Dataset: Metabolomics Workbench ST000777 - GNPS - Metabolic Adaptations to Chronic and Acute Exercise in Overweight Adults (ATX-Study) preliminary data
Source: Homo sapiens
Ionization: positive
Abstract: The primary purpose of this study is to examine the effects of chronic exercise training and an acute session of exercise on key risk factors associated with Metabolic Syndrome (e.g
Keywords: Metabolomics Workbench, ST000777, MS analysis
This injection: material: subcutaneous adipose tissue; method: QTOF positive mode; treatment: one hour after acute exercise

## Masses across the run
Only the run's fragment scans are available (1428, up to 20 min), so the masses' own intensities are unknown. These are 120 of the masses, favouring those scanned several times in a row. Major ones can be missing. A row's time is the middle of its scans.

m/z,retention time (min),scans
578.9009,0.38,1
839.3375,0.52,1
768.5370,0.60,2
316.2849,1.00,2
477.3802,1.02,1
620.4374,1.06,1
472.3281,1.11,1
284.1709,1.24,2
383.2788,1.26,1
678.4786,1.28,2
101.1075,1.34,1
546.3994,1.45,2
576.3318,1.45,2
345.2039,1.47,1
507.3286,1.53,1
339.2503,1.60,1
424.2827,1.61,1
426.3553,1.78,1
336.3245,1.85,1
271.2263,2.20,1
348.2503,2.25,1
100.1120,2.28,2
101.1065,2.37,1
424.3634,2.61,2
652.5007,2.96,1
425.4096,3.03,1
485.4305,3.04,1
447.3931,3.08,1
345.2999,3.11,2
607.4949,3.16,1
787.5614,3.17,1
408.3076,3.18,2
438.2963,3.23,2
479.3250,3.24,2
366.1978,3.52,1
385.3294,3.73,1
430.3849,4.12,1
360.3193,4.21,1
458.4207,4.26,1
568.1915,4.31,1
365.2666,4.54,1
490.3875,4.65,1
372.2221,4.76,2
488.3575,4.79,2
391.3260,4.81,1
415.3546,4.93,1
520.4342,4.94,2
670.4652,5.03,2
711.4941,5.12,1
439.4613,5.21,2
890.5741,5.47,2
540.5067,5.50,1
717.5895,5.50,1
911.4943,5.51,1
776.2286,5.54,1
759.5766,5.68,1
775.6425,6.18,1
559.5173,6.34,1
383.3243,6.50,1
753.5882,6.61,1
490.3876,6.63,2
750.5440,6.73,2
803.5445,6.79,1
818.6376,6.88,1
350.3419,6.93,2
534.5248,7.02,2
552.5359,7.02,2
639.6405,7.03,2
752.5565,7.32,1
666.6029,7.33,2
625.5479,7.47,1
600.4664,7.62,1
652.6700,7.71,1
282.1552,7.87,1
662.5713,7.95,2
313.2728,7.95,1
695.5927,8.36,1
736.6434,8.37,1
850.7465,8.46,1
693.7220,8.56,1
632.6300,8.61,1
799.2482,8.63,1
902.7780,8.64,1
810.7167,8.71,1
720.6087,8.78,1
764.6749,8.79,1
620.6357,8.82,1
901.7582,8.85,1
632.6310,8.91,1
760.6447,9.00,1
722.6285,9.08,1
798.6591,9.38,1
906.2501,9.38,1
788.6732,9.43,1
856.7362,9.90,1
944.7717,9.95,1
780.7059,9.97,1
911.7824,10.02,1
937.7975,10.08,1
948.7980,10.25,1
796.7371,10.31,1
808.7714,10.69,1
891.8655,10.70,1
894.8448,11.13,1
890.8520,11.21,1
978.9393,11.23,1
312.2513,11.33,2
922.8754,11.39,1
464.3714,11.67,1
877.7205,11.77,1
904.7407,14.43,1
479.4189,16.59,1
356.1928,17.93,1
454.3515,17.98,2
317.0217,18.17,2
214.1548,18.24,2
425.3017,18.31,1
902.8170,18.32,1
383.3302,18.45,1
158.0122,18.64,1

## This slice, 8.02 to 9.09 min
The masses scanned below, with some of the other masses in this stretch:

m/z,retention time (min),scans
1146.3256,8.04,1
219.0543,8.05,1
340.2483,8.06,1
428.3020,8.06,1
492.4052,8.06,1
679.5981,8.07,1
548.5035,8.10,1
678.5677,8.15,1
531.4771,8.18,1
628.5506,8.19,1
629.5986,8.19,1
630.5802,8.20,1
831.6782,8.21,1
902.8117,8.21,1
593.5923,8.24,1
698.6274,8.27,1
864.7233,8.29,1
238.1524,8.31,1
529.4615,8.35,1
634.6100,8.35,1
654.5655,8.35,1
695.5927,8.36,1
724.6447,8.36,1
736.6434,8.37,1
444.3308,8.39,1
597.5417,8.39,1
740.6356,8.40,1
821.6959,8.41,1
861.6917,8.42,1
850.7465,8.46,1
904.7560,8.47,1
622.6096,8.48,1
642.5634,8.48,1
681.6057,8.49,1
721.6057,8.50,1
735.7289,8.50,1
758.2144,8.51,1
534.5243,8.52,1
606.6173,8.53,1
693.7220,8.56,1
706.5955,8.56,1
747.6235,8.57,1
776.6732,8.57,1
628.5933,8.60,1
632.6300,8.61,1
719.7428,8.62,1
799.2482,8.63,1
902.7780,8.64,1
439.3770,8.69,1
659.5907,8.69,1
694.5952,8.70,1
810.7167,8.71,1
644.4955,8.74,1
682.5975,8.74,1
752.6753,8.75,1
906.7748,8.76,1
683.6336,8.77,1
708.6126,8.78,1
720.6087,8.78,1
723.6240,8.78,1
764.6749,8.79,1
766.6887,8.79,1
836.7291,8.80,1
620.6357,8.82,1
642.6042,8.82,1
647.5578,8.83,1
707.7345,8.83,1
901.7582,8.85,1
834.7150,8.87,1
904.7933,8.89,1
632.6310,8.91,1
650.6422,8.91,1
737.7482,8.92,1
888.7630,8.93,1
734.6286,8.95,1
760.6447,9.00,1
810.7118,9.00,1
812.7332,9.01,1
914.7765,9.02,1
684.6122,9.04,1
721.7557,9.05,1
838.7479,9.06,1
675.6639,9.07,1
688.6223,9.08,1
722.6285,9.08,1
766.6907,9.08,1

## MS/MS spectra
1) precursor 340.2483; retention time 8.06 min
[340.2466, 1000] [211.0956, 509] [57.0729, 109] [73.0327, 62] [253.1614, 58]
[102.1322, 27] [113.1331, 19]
Ranked ion formulas (unconfirmed): C19H34NO4+, score 0.46. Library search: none.

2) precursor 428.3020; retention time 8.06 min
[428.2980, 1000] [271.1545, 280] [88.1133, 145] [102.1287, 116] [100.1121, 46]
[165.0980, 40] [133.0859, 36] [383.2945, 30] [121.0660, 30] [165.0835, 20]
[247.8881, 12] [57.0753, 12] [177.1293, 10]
Low-mass fragments fit 121.0660 C8H9O+, 102.1287 C6H16N+, 100.1121 C6H14N+. No formula scored well. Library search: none.

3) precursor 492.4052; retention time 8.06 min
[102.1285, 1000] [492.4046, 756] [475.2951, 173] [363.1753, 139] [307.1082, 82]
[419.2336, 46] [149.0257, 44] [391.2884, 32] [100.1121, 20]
Low-mass fragments fit 102.1285 C6H16N+. Ranked ion formulas (unconfirmed): C30H54NO4+, score 0.21. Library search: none.

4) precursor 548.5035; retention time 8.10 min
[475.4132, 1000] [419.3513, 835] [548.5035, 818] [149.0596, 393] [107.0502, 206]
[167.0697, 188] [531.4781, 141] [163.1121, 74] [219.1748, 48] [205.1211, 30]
Likely Irganox 1076, CCCCCCCCCCCCCCCCCCOC(=O)CCc1cc(C(C)(C)C)c(O)c(C(C)(C)C)c1 or a close isomer (C35H62O3, [M+NH4]+). Class: Fatty Acyls.
Structure candidates for C35H62O3 [M+NH4]+, most likely first:
- 0.42 Irganox 1076, CCCCCCCCCCCCCCCCCCOC(=O)CCc1cc(C(C)(C)C)c(O)c(C(C)(C)C)c1
- 0.03 octadecyl 3-(2,3-ditert-butyl-4-hydroxyphenyl)propanoate, CCCCCCCCCCCCCCCCCCOC(=O)CCc1ccc(O)c(C(C)(C)C)c1C(C)(C)C
- 0.55 none of these
Peak assignments:
- 548.5035 C35H66NO3+ precursor
- 531.4781 C35H63O3+ loss of NH3
- 475.4132 C31H55O3+ loss of C4H11N
- 419.3513 C27H47O3+ loss of C8H19N
- 219.1748 C15H23O+
- 167.0697 C9H11O3+
- 163.1121 C11H15O+
- 149.0596 C9H9O2+
- 107.0502 C7H7O+

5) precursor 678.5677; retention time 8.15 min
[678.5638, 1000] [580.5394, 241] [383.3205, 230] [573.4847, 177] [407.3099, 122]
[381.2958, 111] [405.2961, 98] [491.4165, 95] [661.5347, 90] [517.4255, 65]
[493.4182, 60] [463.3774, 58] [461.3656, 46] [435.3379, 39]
Best ion formula, uncertain: C41H76NO6+.

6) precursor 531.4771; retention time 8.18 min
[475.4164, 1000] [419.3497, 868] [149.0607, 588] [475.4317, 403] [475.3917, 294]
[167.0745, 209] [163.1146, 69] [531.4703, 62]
Precursor loses C4H8 to 475.4164. Ranked ion formulas (unconfirmed): C35H63O3+, score 0.72. If right, neutral C35H62O3, [M+H]+. Under C35H63O3+: fragment formulas: 475.4164 C31H55O3+, 419.3497 C27H47O3+, 149.0607 C9H9O2+. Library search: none.

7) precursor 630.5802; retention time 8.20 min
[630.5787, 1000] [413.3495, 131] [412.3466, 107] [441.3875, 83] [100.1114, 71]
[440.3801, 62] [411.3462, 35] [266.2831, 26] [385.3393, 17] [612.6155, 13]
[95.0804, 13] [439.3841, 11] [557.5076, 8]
Best ion formula, uncertain: C39H77NNaO3+. This ion alone may not settle the call.

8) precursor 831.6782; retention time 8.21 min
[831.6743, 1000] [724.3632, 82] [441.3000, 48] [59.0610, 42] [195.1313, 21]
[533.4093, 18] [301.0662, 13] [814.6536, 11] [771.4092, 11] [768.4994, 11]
Precursor loses NH3 to 814.6536. Low-mass fragments fit 59.0610 C2H7N2+. No formula scored well. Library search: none.

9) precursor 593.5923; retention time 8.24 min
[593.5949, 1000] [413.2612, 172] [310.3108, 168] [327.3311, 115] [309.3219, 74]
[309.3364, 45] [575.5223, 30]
Best ion formula, uncertain: C38H77N2O2+. A better scan would help confirm this.

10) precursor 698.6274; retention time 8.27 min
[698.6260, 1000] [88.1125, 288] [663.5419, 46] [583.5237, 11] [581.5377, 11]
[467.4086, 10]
Composition C42H84NO6+; not identified further. Class: Glycerolipids. A better scan would help confirm this.

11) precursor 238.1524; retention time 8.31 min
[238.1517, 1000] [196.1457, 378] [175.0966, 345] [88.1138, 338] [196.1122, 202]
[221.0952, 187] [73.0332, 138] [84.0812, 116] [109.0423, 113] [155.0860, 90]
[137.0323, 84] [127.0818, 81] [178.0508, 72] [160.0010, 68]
Low-mass fragments fit 84.0812 C5H10N+. No formula scored well. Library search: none.

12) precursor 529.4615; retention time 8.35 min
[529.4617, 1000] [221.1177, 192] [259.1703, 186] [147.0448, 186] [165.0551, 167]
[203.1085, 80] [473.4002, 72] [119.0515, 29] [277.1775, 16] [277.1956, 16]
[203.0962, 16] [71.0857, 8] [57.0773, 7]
Tentatively CCCCCCCCCCCCCCCCCCOC(=O)C=Cc1cc(C(C)(C)C)c(O)c(C(C)(C)C)c1 or a related isomer (C35H60O3, [M+H]+).
Peak assignments:
- 529.4617 C35H61O3+ precursor
- 473.4002 C31H53O3+ loss of C4H8
- 277.1956 C21H25+
- 259.1703 C17H23O2+
- 221.1177 C13H17O3+
- 165.0551 C9H9O3+
- 147.0448 C9H7O2+
- 71.0857 C5H11+

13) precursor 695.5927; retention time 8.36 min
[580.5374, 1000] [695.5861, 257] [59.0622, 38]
Composition C41H79N2O6+; not identified further. This ion alone may not settle the call.

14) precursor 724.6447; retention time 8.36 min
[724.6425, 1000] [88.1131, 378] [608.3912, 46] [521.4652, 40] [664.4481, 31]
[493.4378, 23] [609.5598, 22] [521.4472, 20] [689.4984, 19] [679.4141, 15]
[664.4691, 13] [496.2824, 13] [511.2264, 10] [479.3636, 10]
Best ion formula, uncertain: C44H86NO6+. A better scan would help confirm this.
Peak assignments:
- 724.6425 C44H86NO6+ precursor
- 609.5598 C42H73O2+

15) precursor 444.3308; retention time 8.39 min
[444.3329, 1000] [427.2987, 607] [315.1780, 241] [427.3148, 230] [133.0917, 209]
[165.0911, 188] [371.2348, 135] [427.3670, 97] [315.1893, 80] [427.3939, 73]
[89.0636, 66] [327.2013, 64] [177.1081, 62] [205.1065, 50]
Composition C24H46NO6+; not identified further. A better scan would help confirm this.

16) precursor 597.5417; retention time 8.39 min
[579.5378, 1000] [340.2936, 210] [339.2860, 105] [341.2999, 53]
Best ion formula, uncertain: C37H73O5+.
Peak assignments:
- 579.5378 C37H71O4+ loss of H2O

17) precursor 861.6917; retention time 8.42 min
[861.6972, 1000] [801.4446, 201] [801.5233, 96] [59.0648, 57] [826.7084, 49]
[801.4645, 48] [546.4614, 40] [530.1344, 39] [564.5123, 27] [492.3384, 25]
Best ion formula, uncertain: C51H93N2O8+. This ion alone may not settle the call.

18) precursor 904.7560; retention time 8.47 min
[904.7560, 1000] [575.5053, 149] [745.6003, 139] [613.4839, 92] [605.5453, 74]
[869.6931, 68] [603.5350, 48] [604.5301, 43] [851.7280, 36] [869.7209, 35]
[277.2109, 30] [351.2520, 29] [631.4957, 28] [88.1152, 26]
Composition C55H102NO8+; not identified further. Class: Glycerolipids. A better scan would help confirm this.
Peak assignments:
- 904.7560 C55H102NO8+ precursor
- 869.7209 C55H97O7+ loss of H2O + NH3
- 745.6003 C46H81O7+ loss of C9H21NO
- 631.4957 C39H67O6+
- 604.5301 C38H70NO4+
- 603.5350 C39H71O4+
- 575.5053 C37H67O4+
- 351.2520 C21H35O4+

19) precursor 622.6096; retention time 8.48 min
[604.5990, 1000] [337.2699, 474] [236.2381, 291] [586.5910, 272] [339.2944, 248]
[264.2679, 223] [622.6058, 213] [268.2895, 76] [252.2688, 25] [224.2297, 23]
Precursor loses H2O to 604.5990, 2 H2O to 586.5910. No formula scored well. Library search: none.

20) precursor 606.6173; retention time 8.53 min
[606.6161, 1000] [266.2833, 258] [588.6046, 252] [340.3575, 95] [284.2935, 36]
Composition C40H80NO2+; not identified further. Class: Sphingolipids.
Peak assignments:
- 606.6161 C40H80NO2+ precursor
- 588.6046 C40H78NO+ loss of H2O
- 340.3575 C22H46NO+
- 284.2935 C18H38NO+
- 266.2833 C18H36N+

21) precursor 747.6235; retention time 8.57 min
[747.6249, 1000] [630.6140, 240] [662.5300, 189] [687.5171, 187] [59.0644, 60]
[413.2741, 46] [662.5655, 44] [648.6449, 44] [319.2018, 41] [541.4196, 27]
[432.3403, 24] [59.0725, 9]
Composition C45H83N2O6+; not identified further. This ion alone may not settle the call.

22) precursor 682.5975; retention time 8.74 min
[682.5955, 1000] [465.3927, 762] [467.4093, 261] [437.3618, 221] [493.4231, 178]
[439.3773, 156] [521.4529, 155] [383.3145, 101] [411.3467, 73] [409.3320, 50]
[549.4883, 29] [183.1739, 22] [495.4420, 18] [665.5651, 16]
Lipid: TG 38:1 (C41H76O6, [M+NH4]+). Only the total of carbons and double bonds is known.
Peak assignments:
- 682.5955 C41H80NO6+ precursor
- 493.4231 C31H57O4+ loss of C10H23NO2
- 467.4093 C29H55O4+
- 465.3927 C29H53O4+
- 439.3773 C27H51O4+
- 437.3618 C27H49O4+
- 411.3467 C25H47O4+
- 409.3320 C25H45O4+
- 383.3145 C23H43O4+

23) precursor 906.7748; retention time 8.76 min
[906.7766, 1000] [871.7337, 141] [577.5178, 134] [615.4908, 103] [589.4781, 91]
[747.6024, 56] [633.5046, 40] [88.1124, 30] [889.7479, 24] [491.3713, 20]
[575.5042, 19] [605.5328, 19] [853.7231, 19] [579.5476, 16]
Composition C55H104NO8+; not identified further. A better scan would help confirm this.

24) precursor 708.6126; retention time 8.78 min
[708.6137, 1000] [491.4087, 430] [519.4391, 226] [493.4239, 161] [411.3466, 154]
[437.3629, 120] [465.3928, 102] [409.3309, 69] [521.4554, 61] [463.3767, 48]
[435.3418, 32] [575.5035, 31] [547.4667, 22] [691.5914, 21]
triacylglycerol; TG 40:2; C43H78O6; [M+NH4]+. Only the total of carbons and double bonds is known.
Peak assignments:
- 708.6137 C43H82NO6+ precursor
- 691.5914 C43H79O6+ loss of NH3
- 575.5035 C37H67O4+ loss of C6H15NO2
- 521.4554 C33H61O4+ loss of C10H21NO2
- 519.4391 C33H59O4+ loss of C10H23NO2
- 493.4239 C31H57O4+
- 491.4087 C31H55O4+
- 465.3928 C29H53O4+
- 463.3767 C29H51O4+
- 437.3629 C27H49O4+
- 411.3466 C25H47O4+
- 409.3309 C25H45O4+

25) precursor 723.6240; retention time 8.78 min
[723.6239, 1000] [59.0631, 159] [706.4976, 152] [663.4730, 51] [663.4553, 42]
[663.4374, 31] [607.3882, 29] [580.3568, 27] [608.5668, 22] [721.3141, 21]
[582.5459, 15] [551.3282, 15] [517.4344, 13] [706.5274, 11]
Composition C43H83N2O6+; not identified further. This ion alone may not settle the call.

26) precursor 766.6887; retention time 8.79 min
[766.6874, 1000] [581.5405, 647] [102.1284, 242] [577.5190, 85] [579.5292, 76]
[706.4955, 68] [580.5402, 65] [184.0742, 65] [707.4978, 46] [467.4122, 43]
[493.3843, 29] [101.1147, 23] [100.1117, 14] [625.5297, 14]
Best ion formula, uncertain: C47H92NO6+.
Peak assignments:
- 766.6874 C47H92NO6+ precursor
- 577.5190 C37H69O4+ loss of C10H23NO2
- 467.4122 C29H55O4+

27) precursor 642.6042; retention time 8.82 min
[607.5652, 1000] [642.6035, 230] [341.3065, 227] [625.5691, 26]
The fragments point to diacylglycerol: DG 18:0_18:0, C39H76O5, [M+NH4]+.
Peak assignments:
- 642.6035 C39H80NO5+ precursor
- 607.5652 C39H75O4+ loss of H2O + NH3
- 341.3065 C21H41O3+

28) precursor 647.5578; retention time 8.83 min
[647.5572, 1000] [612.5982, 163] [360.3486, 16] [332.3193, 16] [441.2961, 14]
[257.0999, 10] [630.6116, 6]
Appears at about the same time as scan 27, and the two masses fit one molecule, C39H76O5, as [M+NH4]+ there and [M+Na]+ here. So this ion is probably C39H76NaO5+.

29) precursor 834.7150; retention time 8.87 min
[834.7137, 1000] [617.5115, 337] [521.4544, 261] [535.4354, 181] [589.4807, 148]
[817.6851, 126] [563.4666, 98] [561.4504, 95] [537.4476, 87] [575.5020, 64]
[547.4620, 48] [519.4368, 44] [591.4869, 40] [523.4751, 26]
Best ion formula, uncertain: C51H96NO7+.
Peak assignments:
- 834.7137 C51H96NO7+ precursor
- 617.5115 C39H69O5+
- 589.4807 C37H65O5+
- 575.5020 C37H67O4+
- 563.4666 C35H63O5+
- 561.4504 C35H61O5+
- 547.4620 C34H61NO4+•
- 535.4354 C33H59O5+
- 523.4751 C33H63O4+
- 521.4544 C33H61O4+

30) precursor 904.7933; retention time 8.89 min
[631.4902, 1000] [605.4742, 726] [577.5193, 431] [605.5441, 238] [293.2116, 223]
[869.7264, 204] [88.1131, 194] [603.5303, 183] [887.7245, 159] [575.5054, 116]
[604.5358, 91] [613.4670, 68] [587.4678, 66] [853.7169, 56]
Best ion formula, uncertain: C56H106NO7+.

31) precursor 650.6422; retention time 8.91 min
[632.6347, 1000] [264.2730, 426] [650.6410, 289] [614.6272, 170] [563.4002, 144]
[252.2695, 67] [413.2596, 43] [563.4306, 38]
Tentatively the lipid Cer 42:1;O2 (C42H83NO3, [M+H]+).
Peak assignments:
- 650.6410 C42H84NO3+ precursor
- 632.6347 C42H82NO2+ loss of H2O
- 614.6272 C42H80NO+ loss of 2 H2O
- 252.2695 C17H34N+

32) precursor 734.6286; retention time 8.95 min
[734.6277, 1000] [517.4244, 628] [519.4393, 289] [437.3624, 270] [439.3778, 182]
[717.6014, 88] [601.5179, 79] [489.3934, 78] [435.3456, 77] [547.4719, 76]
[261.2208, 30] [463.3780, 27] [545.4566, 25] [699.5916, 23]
[M+NH4]+ of TG 42:3, C45H80O6 (rule-based lipid annotation). Only the total of carbons and double bonds is known.
Peak assignments:
- 734.6277 C45H84NO6+ precursor
- 717.6014 C45H81O6+ loss of NH3
- 601.5179 C39H69O4+ loss of C6H15NO2
- 547.4719 C35H63O4+ loss of C10H21NO2
- 545.4566 C35H61O4+ loss of C10H23NO2
- 519.4393 C33H59O4+
- 517.4244 C33H57O4+
- 489.3934 C31H53O4+
- 463.3780 C29H51O4+
- 439.3778 C27H51O4+
- 437.3624 C27H49O4+
- 435.3456 C27H47O4+
- 261.2208 C18H29O+

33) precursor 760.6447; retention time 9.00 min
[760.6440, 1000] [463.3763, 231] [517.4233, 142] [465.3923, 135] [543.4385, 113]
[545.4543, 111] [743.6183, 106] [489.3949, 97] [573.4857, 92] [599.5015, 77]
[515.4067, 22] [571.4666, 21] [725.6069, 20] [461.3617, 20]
triacylglycerol; TG 44:4; C47H82O6; [M+NH4]+. Only the total of carbons and double bonds is known.
Peak assignments:
- 760.6440 C47H86NO6+ precursor
- 743.6183 C47H83O6+ loss of NH3
- 725.6069 C47H81O5+ loss of H2O + NH3
- 599.5015 C39H67O4+ loss of C8H19NO2
- 573.4857 C37H65O4+ loss of C10H21NO2
- 545.4543 C35H61O4+
- 543.4385 C35H59O4+
- 517.4233 C33H57O4+
- 515.4067 C33H55O4+
- 489.3949 C31H53O4+
- 465.3923 C29H53O4+
- 463.3763 C29H51O4+
- 461.3617 C29H49O4+

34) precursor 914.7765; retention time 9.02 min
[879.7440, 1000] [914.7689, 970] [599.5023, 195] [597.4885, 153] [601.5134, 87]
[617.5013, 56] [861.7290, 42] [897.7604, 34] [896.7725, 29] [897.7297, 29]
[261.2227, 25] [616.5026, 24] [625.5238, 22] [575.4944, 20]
Precursor loses H2O + NH3 to 879.7440. No formula scored well. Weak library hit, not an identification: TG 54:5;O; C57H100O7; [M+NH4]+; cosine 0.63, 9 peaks. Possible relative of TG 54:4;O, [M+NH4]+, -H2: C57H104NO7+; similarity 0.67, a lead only.

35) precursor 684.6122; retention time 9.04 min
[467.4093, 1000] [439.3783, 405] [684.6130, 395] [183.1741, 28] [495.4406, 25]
[M+NH4]+ of TG 38:0, C41H78O6 (rule-based lipid annotation). Only the total of carbons and double bonds is known.
Peak assignments:
- 684.6130 C41H82NO6+ precursor
- 467.4093 C29H55O4+
- 439.3783 C27H51O4+

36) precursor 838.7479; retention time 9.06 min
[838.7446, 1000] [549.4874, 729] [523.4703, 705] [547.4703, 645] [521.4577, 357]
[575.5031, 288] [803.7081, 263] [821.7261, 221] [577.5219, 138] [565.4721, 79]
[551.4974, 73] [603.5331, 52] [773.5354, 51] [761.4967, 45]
Likely formula C51H96O7 ([M+NH4]+, ion C51H100NO7+). Class: Glycerolipids.
Peak assignments:
- 838.7446 C51H100NO7+ precursor
- 821.7261 C51H97O7+ loss of NH3
- 803.7081 C51H95O6+ loss of H2O + NH3
- 577.5219 C37H69O4+
- 565.4721 C34H63NO5+•
- 549.4874 C35H65O4+
- 523.4703 C33H63O4+
- 521.4577 C33H61O4+

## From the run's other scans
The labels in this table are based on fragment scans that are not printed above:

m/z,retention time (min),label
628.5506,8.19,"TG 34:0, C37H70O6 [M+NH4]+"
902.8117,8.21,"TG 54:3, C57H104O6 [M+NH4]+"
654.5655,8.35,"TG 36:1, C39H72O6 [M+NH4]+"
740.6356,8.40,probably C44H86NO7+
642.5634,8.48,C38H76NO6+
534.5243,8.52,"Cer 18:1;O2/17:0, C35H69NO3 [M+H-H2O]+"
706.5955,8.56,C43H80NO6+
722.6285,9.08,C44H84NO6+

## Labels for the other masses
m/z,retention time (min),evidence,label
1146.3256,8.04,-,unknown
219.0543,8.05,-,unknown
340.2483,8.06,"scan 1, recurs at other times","unknown (perhaps background, or a peak's tail)"
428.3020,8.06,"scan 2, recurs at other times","unknown (perhaps background, or a peak's tail)"
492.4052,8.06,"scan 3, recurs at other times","unknown (perhaps background, or a peak's tail)"
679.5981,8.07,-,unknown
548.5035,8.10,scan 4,"likely Irganox 1076 or an isomer, C35H62O3 [M+NH4]+, usually a lab contaminant"
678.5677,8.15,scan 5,tentatively C41H76NO6+
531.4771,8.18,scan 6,unknown
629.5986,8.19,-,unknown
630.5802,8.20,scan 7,tentatively C39H77NNaO3+
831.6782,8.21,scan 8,unknown
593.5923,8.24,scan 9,tentatively C38H77N2O2+
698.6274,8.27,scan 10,probably C42H84NO6+
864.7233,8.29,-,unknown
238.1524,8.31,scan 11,unknown
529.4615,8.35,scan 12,"tentatively CCCCCCCCCCCCCCCCCCOC(=O)C=Cc1cc(C(C)(C)C)c(O)c(C(C)(C)C)c1 or an isomer, C35H60O3 [M+H]+, usually a lab contaminant"
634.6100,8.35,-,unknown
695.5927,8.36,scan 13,probably C41H79N2O6+
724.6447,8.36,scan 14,tentatively C44H86NO6+
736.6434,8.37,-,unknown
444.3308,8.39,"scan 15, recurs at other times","probably C24H46NO6+ (perhaps background, or a peak's tail)"
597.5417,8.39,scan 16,tentatively C37H73O5+
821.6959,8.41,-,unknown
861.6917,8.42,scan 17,tentatively C51H93N2O8+
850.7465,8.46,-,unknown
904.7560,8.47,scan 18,probably C55H102NO8+
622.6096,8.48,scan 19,unknown
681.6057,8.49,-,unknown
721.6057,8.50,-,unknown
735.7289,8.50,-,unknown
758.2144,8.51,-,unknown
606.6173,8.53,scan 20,C40H80NO2+
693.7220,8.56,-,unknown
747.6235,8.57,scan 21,probably C45H83N2O6+
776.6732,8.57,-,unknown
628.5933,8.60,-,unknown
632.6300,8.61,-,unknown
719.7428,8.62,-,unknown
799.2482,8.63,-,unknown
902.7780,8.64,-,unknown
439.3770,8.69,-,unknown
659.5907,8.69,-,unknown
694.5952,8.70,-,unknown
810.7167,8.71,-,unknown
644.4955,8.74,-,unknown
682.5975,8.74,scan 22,"TG 38:1, C41H76O6 [M+NH4]+"
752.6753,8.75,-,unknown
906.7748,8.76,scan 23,probably C55H104NO8+
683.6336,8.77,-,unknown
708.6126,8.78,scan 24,"TG 40:2, C43H78O6 [M+NH4]+"
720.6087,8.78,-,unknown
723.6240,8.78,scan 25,probably C43H83N2O6+
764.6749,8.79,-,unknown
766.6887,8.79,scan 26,tentatively C47H92NO6+
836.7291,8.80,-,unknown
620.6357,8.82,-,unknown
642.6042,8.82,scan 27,"DG 18:0_18:0, C39H76O5 [M+NH4]+"
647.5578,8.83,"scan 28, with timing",probably [M+Na]+ of the molecule that gives 642.6042 (DG 18:0_18:0)
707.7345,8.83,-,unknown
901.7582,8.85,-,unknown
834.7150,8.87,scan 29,tentatively C51H96NO7+
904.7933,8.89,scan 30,tentatively C56H106NO7+
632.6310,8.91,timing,probably [M+H-H2O]+ of the molecule that gives 650.6422 (tentatively Cer 42:1;O2)
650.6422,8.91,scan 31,"tentatively Cer 42:1;O2, C42H83NO3 [M+H]+"
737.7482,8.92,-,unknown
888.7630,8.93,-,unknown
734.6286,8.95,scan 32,"TG 42:3, C45H80O6 [M+NH4]+"
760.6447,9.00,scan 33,"TG 44:4, C47H82O6 [M+NH4]+"
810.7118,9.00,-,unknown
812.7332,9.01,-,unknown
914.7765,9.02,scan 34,unknown
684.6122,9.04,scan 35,"TG 38:0, C41H78O6 [M+NH4]+"
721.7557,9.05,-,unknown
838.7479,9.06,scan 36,probably C51H96O7 [M+NH4]+
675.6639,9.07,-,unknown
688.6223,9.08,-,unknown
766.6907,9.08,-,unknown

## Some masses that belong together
- At 8.82 min, 2 masses probably come from one molecule, DG 18:0_18:0 (C39H76O5): 642.6042 [M+NH4]+ and 647.5578 [M+Na]+.
- At 8.91 min, 2 masses probably come from one molecule, tentatively Cer 42:1;O2 (C42H83NO3): 650.6422 [M+H]+ and 632.6310 [M+H-H2O]+.